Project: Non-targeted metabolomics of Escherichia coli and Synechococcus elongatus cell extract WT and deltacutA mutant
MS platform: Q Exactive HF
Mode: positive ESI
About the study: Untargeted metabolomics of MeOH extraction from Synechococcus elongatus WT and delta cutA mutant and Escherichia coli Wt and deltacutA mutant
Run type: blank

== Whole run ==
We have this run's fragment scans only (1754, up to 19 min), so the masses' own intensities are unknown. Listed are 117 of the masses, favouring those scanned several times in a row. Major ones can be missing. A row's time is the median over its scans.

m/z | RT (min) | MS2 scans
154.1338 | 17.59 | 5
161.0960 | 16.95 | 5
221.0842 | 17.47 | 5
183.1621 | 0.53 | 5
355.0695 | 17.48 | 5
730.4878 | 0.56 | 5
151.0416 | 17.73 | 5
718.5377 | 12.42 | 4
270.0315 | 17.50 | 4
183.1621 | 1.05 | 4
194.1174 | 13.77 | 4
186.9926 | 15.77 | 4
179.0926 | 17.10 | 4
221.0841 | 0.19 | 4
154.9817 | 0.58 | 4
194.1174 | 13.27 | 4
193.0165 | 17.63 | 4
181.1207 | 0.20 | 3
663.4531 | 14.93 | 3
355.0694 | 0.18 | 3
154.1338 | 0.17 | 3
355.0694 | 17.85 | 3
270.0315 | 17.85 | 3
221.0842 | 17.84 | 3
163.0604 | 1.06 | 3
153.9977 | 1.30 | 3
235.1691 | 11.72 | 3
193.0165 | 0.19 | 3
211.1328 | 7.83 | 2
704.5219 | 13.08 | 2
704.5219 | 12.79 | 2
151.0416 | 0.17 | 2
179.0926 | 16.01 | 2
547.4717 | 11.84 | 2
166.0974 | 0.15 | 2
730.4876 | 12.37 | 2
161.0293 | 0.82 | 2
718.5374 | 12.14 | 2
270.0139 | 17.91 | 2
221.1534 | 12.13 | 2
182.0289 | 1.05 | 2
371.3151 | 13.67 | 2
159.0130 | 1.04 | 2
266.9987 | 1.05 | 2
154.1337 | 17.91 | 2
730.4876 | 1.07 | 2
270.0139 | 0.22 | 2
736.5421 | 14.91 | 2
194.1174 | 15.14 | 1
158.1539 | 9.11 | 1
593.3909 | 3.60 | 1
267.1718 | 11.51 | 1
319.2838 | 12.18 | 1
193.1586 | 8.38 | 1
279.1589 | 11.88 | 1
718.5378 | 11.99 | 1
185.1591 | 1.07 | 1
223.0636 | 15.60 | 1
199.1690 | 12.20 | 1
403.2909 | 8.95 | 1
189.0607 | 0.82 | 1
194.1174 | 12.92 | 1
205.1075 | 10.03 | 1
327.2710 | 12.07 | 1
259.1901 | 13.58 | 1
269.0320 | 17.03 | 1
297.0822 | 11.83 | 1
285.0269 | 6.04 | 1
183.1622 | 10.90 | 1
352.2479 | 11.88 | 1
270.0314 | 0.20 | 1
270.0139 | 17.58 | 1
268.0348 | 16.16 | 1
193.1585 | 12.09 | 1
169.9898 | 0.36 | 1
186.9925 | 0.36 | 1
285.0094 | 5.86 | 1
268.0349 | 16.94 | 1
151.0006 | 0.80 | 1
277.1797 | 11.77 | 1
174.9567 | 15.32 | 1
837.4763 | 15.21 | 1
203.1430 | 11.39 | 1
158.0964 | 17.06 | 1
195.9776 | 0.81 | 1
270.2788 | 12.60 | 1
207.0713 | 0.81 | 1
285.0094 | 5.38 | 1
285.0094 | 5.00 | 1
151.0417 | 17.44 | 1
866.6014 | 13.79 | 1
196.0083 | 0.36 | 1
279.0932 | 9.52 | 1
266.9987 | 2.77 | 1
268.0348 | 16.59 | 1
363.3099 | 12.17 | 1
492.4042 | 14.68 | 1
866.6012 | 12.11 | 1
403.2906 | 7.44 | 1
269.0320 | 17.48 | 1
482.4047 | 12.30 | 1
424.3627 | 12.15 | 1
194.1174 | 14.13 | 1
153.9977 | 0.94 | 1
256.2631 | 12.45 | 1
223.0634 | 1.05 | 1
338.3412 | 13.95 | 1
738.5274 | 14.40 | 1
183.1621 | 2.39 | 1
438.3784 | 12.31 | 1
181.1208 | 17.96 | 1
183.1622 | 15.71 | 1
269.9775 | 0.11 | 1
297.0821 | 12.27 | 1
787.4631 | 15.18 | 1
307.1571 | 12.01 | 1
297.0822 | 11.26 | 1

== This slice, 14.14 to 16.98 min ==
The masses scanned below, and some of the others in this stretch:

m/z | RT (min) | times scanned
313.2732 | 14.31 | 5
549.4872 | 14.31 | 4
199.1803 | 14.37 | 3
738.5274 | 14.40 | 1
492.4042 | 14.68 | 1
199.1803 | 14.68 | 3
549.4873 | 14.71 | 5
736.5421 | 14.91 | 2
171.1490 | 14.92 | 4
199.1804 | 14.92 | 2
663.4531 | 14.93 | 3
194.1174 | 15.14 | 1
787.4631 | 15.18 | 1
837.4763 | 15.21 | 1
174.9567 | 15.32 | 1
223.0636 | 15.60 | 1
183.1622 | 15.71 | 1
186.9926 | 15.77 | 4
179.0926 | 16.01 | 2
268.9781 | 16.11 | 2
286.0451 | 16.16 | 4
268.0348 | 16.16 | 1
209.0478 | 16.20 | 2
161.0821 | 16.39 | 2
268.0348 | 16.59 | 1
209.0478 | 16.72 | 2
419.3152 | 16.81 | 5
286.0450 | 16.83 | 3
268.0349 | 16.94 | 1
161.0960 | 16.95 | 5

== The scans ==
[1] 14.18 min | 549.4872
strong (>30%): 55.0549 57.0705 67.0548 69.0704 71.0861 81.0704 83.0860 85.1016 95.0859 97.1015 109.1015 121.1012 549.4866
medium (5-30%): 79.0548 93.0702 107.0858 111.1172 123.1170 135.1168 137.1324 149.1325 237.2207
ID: Ion C35H65O4+, likely [M+H-H2O]+ of C35H66O5; structure open. Confidence 0.97.
Peak assignments:
55.0549: C4H7+
57.0705: C4H9+
67.0548: C5H7+
69.0704: C5H9+
71.0861: C5H11+
79.0548: C6H7+
81.0704: C6H9+
83.0860: C6H11+
85.1016: C6H13+
93.0702: C7H9+
95.0859: C7H11+
97.1015: C7H13+
107.0858: C8H11+
109.1015: C8H13+
111.1172: C8H15+
121.1012: C9H13+
123.1170: C9H15+
135.1168: C10H15+
137.1324: C10H17+
149.1325: C11H17+
549.4866: C35H65O4+ (precursor)

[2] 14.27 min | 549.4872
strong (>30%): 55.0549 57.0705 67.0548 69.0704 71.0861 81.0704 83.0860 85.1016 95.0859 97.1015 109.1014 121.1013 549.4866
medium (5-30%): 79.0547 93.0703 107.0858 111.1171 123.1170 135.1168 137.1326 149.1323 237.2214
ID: Ion C35H65O4+, likely [M+H-H2O]+ of C35H66O5; structure open. Confidence 0.97.
Peak assignments:
55.0549: C4H7+
57.0705: C4H9+
67.0548: C5H7+
69.0704: C5H9+
71.0861: C5H11+
79.0547: C6H7+
81.0704: C6H9+
83.0860: C6H11+
85.1016: C6H13+
93.0703: C7H9+
95.0859: C7H11+
97.1015: C7H13+
107.0858: C8H11+
109.1014: C8H13+
111.1171: C8H15+
121.1013: C9H13+
123.1170: C9H15+
135.1168: C10H15+
137.1326: C10H17+
149.1323: C11H17+
237.2214: C16H29O+
549.4866: C35H65O4+ (precursor)

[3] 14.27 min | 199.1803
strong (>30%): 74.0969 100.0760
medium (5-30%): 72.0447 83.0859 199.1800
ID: Ion C11H23N2O+, likely [M+H]+ of C11H22N2O; structure open. Confidence 0.96. Class: Organic carbonic acids and derivatives.
Chance of each structure for C11H22N2O [M+H]+:
3-cyclohexyl-1,1-diethylurea, CCN(CC)C(=O)NC1CCCCC1 (20%)
none of these (80%)
Peak assignments:
72.0447: C3H6NO+
74.0969: C4H12N+
83.0859: C6H11+
100.0760: C5H10NO+ loss of C6H13N
199.1800: C11H23N2O+ (precursor)

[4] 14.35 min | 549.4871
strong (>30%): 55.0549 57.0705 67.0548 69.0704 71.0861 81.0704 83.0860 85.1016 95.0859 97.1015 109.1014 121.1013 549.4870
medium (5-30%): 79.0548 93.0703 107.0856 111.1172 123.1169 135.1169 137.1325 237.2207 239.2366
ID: Ion C35H65O4+, likely [M+H-H2O]+ of C35H66O5; structure open. Confidence 0.97. Class: Glycerolipids.
Peak assignments:
55.0549: C4H7+
57.0705: C4H9+
67.0548: C5H7+
69.0704: C5H9+
71.0861: C5H11+
79.0548: C6H7+
81.0704: C6H9+
83.0860: C6H11+
85.1016: C6H13+
93.0703: C7H9+
95.0859: C7H11+
97.1015: C7H13+
107.0856: C8H11+
109.1014: C8H13+
111.1172: C8H15+
121.1013: C9H13+
123.1169: C9H15+
135.1169: C10H15+
137.1325: C10H17+
237.2207: C16H29O+
239.2366: C16H31O+
549.4870: C35H65O4+ (precursor)

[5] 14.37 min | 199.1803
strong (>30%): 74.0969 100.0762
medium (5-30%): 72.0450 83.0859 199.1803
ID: Ion C11H23N2O+, likely [M+H]+ of C11H22N2O; structure open. Confidence 0.96. Class: Organic carbonic acids and derivatives.
Chance of each structure for C11H22N2O [M+H]+:
3-cyclohexyl-1,1-diethylurea, CCN(CC)C(=O)NC1CCCCC1 (20%)
none of these (80%)
Peak assignments:
72.0450: C3H6NO+
74.0969: C4H12N+
83.0859: C6H11+
100.0762: C5H10NO+ loss of C6H13N
199.1803: C11H23N2O+ (precursor)

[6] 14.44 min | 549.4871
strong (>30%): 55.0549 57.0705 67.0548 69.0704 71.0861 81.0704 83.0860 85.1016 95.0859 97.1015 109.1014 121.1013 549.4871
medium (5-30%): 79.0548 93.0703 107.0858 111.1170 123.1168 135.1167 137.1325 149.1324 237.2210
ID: Ion C35H65O4+, likely [M+H-H2O]+ of C35H66O5; structure open. Confidence 0.97. Class: Glycerolipids.
Peak assignments:
55.0549: C4H7+
57.0705: C4H9+
67.0548: C5H7+
69.0704: C5H9+
71.0861: C5H11+
79.0548: C6H7+
81.0704: C6H9+
83.0860: C6H11+
85.1016: C6H13+
93.0703: C7H9+
95.0859: C7H11+
97.1015: C7H13+
107.0858: C8H11+
109.1014: C8H13+
111.1170: C8H15+
121.1013: C9H13+
123.1168: C9H15+
135.1167: C10H15+
137.1325: C10H17+
149.1324: C11H17+
237.2210: C16H29O+
549.4871: C35H65O4+ (precursor)

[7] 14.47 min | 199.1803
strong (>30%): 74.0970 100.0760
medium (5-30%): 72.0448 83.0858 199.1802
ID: Ion C11H23N2O+, likely [M+H]+ of C11H22N2O; structure open. Confidence 0.96. Class: Organic carbonic acids and derivatives.
Chance of each structure for C11H22N2O [M+H]+:
3-cyclohexyl-1,1-diethylurea, CCN(CC)C(=O)NC1CCCCC1 (20%)
none of these (80%)
Peak assignments:
72.0448: C3H6NO+
74.0970: C4H12N+
83.0858: C6H11+
100.0760: C5H10NO+ loss of C6H13N
199.1802: C11H23N2O+ (precursor)

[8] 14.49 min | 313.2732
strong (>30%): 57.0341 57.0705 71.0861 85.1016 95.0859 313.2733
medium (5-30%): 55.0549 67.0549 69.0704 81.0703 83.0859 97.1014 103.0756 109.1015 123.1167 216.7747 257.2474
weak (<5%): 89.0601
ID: The ion is C19H37O3+. Confidence 1.00. Class: Glycerolipids.
Peak assignments:
55.0549: C4H7+
57.0341: C3H5O+
57.0705: C4H9+
67.0549: C5H7+
69.0704: C5H9+
71.0861: C5H11+
81.0703: C6H9+
83.0859: C6H11+
85.1016: C6H13+
95.0859: C7H11+
97.1014: C7H13+
103.0756: C5H11O2+
109.1015: C8H13+
123.1167: C9H15+
257.2474: C16H33O2+ loss of C3H4O
313.2733: C19H37O3+ (precursor)

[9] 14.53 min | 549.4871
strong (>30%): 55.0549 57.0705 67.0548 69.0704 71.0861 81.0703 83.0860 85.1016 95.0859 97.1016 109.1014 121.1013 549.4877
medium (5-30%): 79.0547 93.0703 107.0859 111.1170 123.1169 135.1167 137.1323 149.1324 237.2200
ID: Ion C35H65O4+, likely [M+H-H2O]+ of C35H66O5; structure open. Confidence 0.97.
Peak assignments:
55.0549: C4H7+
57.0705: C4H9+
67.0548: C5H7+
69.0704: C5H9+
71.0861: C5H11+
79.0547: C6H7+
81.0703: C6H9+
83.0860: C6H11+
85.1016: C6H13+
93.0703: C7H9+
95.0859: C7H11+
97.1016: C7H13+
107.0859: C8H11+
109.1014: C8H13+
111.1170: C8H15+
121.1013: C9H13+
123.1169: C9H15+
135.1167: C10H15+
137.1323: C10H17+
149.1324: C11H17+
549.4877: C35H65O4+ (precursor)

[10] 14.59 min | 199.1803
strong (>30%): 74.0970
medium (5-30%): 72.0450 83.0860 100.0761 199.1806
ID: Ion C11H23N2O+, likely [M+H]+ of C11H22N2O; structure open. Confidence 0.96. Class: Organic carbonic acids and derivatives.
Chance of each structure for C11H22N2O [M+H]+:
3-cyclohexyl-1,1-diethylurea, CCN(CC)C(=O)NC1CCCCC1 (20%)
none of these (80%)
Peak assignments:
72.0450: C3H6NO+
74.0970: C4H12N+
83.0860: C6H11+
100.0761: C5H10NO+ loss of C6H13N
199.1806: C11H23N2O+ (precursor)

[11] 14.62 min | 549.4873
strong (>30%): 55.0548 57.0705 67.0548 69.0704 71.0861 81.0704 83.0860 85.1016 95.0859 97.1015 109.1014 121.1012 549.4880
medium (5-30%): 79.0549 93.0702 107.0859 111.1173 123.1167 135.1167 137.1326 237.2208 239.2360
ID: Ion C35H65O4+, likely [M+H-H2O]+ of C35H66O5; structure open. Confidence 0.97. Class: Glycerolipids.
Peak assignments:
55.0548: C4H7+
57.0705: C4H9+
67.0548: C5H7+
69.0704: C5H9+
71.0861: C5H11+
79.0549: C6H7+
81.0704: C6H9+
83.0860: C6H11+
85.1016: C6H13+
93.0702: C7H9+
95.0859: C7H11+
97.1015: C7H13+
107.0859: C8H11+
109.1014: C8H13+
111.1173: C8H15+
121.1012: C9H13+
123.1167: C9H15+
135.1167: C10H15+
137.1326: C10H17+
237.2208: C16H29O+
549.4880: C35H65O4+ (precursor)

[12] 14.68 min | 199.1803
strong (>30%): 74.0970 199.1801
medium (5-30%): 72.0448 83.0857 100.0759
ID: Ion C11H23N2O+, likely [M+H]+ of C11H22N2O; structure open. Confidence 0.96. Class: Organic carbonic acids and derivatives.
Chance of each structure for C11H22N2O [M+H]+:
3-cyclohexyl-1,1-diethylurea, CCN(CC)C(=O)NC1CCCCC1 (20%)
none of these (80%)
Peak assignments:
72.0448: C3H6NO+
74.0970: C4H12N+
83.0857: C6H11+
100.0759: C5H10NO+ loss of C6H13N
199.1801: C11H23N2O+ (precursor)

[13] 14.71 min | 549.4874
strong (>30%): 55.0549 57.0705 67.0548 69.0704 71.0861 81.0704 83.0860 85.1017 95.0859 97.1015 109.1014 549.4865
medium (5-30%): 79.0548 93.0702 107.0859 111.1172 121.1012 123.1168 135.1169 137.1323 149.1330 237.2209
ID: Ion C35H65O4+, likely [M+H-H2O]+ of C35H66O5; structure open. Confidence 0.97. Class: Glycerolipids.
Peak assignments:
55.0549: C4H7+
57.0705: C4H9+
67.0548: C5H7+
69.0704: C5H9+
71.0861: C5H11+
79.0548: C6H7+
81.0704: C6H9+
83.0860: C6H11+
85.1017: C6H13+
93.0702: C7H9+
95.0859: C7H11+
97.1015: C7H13+
107.0859: C8H11+
109.1014: C8H13+
111.1172: C8H15+
121.1012: C9H13+
123.1168: C9H15+
135.1169: C10H15+
137.1323: C10H17+
149.1330: C11H17+
237.2209: C16H29O+
549.4865: C35H65O4+ (precursor)

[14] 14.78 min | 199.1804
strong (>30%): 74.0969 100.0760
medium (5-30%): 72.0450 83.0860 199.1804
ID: Ion C11H23N2O+, likely [M+H]+ of C11H22N2O; structure open. Confidence 0.96. Class: Organic carbonic acids and derivatives.
Chance of each structure for C11H22N2O [M+H]+:
3-cyclohexyl-1,1-diethylurea, CCN(CC)C(=O)NC1CCCCC1 (20%)
none of these (80%)
Peak assignments:
72.0450: C3H6NO+
74.0969: C4H12N+
83.0860: C6H11+
100.0760: C5H10NO+ loss of C6H13N
199.1804: C11H23N2O+ (precursor)

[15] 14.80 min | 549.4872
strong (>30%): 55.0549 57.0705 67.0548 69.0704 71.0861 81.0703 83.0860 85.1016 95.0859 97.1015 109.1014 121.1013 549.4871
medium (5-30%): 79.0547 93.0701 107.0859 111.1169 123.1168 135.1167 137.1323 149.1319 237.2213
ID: Ion C35H65O4+, likely [M+H-H2O]+ of C35H66O5; structure open. Confidence 0.97.
Peak assignments:
55.0549: C4H7+
57.0705: C4H9+
67.0548: C5H7+
69.0704: C5H9+
71.0861: C5H11+
79.0547: C6H7+
81.0703: C6H9+
83.0860: C6H11+
85.1016: C6H13+
93.0701: C7H9+
95.0859: C7H11+
97.1015: C7H13+
107.0859: C8H11+
109.1014: C8H13+
111.1169: C8H15+
121.1013: C9H13+
123.1168: C9H15+
135.1167: C10H15+
137.1323: C10H17+
149.1319: C11H17+
237.2213: C16H29O+
549.4871: C35H65O4+ (precursor)

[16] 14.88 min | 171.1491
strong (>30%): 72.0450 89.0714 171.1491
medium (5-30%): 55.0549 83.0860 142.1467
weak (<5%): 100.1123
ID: Ion C9H19N2O+, likely [M+H]+ of C9H18N2O; structure open. Confidence 0.90.
Chance of each structure for C9H18N2O [M+H]+:
3-Cyclohexyl-1,1-dimethylurea, CN(C)C(=O)NC1CCCCC1 (28%)
none of these (72%)
Peak assignments:
55.0549: C4H7+
72.0450: C3H6NO+ loss of C6H13N
83.0860: C6H11+ loss of C3H8N2O
89.0714: C3H9N2O+ loss of C6H10
100.1123: C6H14N+ loss of C3H5NO
171.1491: C9H19N2O+ (precursor)

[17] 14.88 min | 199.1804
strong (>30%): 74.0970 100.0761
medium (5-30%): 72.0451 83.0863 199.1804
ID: Ion C11H23N2O+, likely [M+H]+ of C11H22N2O; structure open. Confidence 0.96. Class: Organic carbonic acids and derivatives.
Chance of each structure for C11H22N2O [M+H]+:
3-cyclohexyl-1,1-diethylurea, CCN(CC)C(=O)NC1CCCCC1 (20%)
none of these (80%)
Peak assignments:
72.0451: C3H6NO+
74.0970: C4H12N+
83.0863: C6H11+
100.0761: C5H10NO+ loss of C6H13N
199.1804: C11H23N2O+ (precursor)

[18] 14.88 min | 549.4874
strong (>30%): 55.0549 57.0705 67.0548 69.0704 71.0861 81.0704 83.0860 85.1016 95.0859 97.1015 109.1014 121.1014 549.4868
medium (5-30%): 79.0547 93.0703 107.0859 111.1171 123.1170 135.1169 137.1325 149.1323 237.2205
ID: Ion C35H65O4+, likely [M+H-H2O]+ of C35H66O5; structure open. Confidence 0.97. Class: Glycerolipids.
Peak assignments:
55.0549: C4H7+
57.0705: C4H9+
67.0548: C5H7+
69.0704: C5H9+
71.0861: C5H11+
79.0547: C6H7+
81.0704: C6H9+
83.0860: C6H11+
85.1016: C6H13+
93.0703: C7H9+
95.0859: C7H11+
97.1015: C7H13+
107.0859: C8H11+
109.1014: C8H13+
111.1171: C8H15+
121.1014: C9H13+
123.1170: C9H15+
135.1169: C10H15+
137.1325: C10H17+
149.1323: C11H17+
549.4868: C35H65O4+ (precursor)

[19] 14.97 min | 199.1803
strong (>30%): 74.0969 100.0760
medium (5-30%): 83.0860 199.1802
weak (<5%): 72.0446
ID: Ion C11H23N2O+, likely [M+H]+ of C11H22N2O; structure open. Confidence 0.96. Class: Organic carbonic acids and derivatives.
Chance of each structure for C11H22N2O [M+H]+:
3-cyclohexyl-1,1-diethylurea, CCN(CC)C(=O)NC1CCCCC1 (20%)
none of these (80%)
Peak assignments:
72.0446: C3H6NO+
74.0969: C4H12N+
83.0860: C6H11+
100.0760: C5H10NO+ loss of C6H13N
199.1802: C11H23N2O+ (precursor)

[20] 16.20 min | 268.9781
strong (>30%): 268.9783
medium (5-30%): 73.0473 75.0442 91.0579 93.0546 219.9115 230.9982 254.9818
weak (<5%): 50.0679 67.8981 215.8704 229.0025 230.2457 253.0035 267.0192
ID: Reads as metal adduct ion. Confidence 0.97.

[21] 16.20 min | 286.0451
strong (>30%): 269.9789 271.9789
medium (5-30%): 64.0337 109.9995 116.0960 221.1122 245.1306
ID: Reads as inorganic or metal-containing ion. Confidence 0.80.

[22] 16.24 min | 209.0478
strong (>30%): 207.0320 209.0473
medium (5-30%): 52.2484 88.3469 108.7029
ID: Reads as siloxane background ion. A better scan would help confirm this. Confidence 0.93.

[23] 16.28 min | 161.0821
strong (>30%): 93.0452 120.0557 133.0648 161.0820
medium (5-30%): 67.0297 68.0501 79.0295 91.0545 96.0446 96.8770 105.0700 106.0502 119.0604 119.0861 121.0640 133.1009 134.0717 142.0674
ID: The ion is C8H9N4+. Confidence 1.00.
Peak assignments:
67.0297: C3H3N2+ loss of C5H6N2
68.0501: C4H6N+ loss of C4H3N3
79.0295: C4H3N2+ loss of C4H6N2
93.0452: C5H5N2+ loss of C3H4N2
119.0604: C7H7N2+ loss of CH2N2
120.0557: C6H6N3+ loss of C2H3N
121.0640: C6H7N3+•
134.0717: C7H8N3+ loss of HCN
161.0820: C8H9N4+ (precursor)

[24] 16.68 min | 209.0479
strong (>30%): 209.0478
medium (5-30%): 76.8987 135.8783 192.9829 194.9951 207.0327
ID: Reads as siloxane background ion. A better scan would help confirm this. Confidence 0.93.

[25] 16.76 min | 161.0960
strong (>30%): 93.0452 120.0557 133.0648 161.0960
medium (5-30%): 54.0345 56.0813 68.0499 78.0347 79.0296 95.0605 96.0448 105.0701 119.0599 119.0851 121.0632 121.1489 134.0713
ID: Tentative composition C11H13O+.

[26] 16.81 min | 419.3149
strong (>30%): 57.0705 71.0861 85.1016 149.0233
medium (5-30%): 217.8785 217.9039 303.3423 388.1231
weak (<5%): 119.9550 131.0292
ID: Low-mass fragments fit 149.0233 C8H5O3+, 85.1016 C6H13+, 71.0861 C5H11+. Commonly read as 149.0233 (phthalate), though other structures fit.

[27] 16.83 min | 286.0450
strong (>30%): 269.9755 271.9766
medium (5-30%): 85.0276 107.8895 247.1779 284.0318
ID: Reads as inorganic or metal-containing ion. Confidence 0.80.

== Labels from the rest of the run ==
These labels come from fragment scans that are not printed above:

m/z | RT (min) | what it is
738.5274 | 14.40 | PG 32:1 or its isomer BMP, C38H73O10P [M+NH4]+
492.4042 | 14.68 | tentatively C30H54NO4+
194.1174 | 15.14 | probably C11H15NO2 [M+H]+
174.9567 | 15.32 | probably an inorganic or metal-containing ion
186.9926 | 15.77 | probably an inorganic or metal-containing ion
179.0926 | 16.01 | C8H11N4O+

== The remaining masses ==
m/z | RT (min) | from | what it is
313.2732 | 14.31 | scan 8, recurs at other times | C19H37O3+ (perhaps background, or a peak's tail)
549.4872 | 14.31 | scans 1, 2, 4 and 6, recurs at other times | probably C35H66O5 [M+H-H2O]+ (perhaps background, or a peak's tail)
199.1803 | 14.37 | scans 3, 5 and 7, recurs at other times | probably C11H22N2O [M+H]+ (perhaps background, or a peak's tail)
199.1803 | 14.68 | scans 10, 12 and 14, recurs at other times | probably C11H22N2O [M+H]+ (perhaps background, or a peak's tail)
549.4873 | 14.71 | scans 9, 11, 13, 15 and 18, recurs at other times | probably C35H66O5 [M+H-H2O]+ (perhaps background, or a peak's tail)
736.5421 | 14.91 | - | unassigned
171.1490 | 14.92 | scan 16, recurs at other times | probably C9H18N2O [M+H]+ (perhaps background, or a peak's tail)
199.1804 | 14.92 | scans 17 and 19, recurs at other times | probably C11H22N2O [M+H]+ (perhaps background, or a peak's tail)
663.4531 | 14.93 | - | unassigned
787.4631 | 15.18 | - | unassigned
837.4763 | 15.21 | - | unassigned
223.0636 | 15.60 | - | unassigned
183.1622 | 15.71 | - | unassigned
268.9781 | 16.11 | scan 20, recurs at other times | probably a metal adduct ion (perhaps background, or a peak's tail)
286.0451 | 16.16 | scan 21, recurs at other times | probably an inorganic or metal-containing ion (perhaps background, or a peak's tail)
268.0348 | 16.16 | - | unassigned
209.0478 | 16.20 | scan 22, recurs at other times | probably a siloxane background ion (perhaps background, or a peak's tail)
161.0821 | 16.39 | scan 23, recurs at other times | C8H9N4+ (perhaps background, or a peak's tail)
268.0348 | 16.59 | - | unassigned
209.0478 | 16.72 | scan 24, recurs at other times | probably a siloxane background ion (perhaps background, or a peak's tail)
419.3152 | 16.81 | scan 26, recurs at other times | unassigned (perhaps background, or a peak's tail)
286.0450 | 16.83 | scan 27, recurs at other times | probably an inorganic or metal-containing ion (perhaps background, or a peak's tail)
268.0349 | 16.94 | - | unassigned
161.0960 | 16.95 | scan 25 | tentatively C11H13O+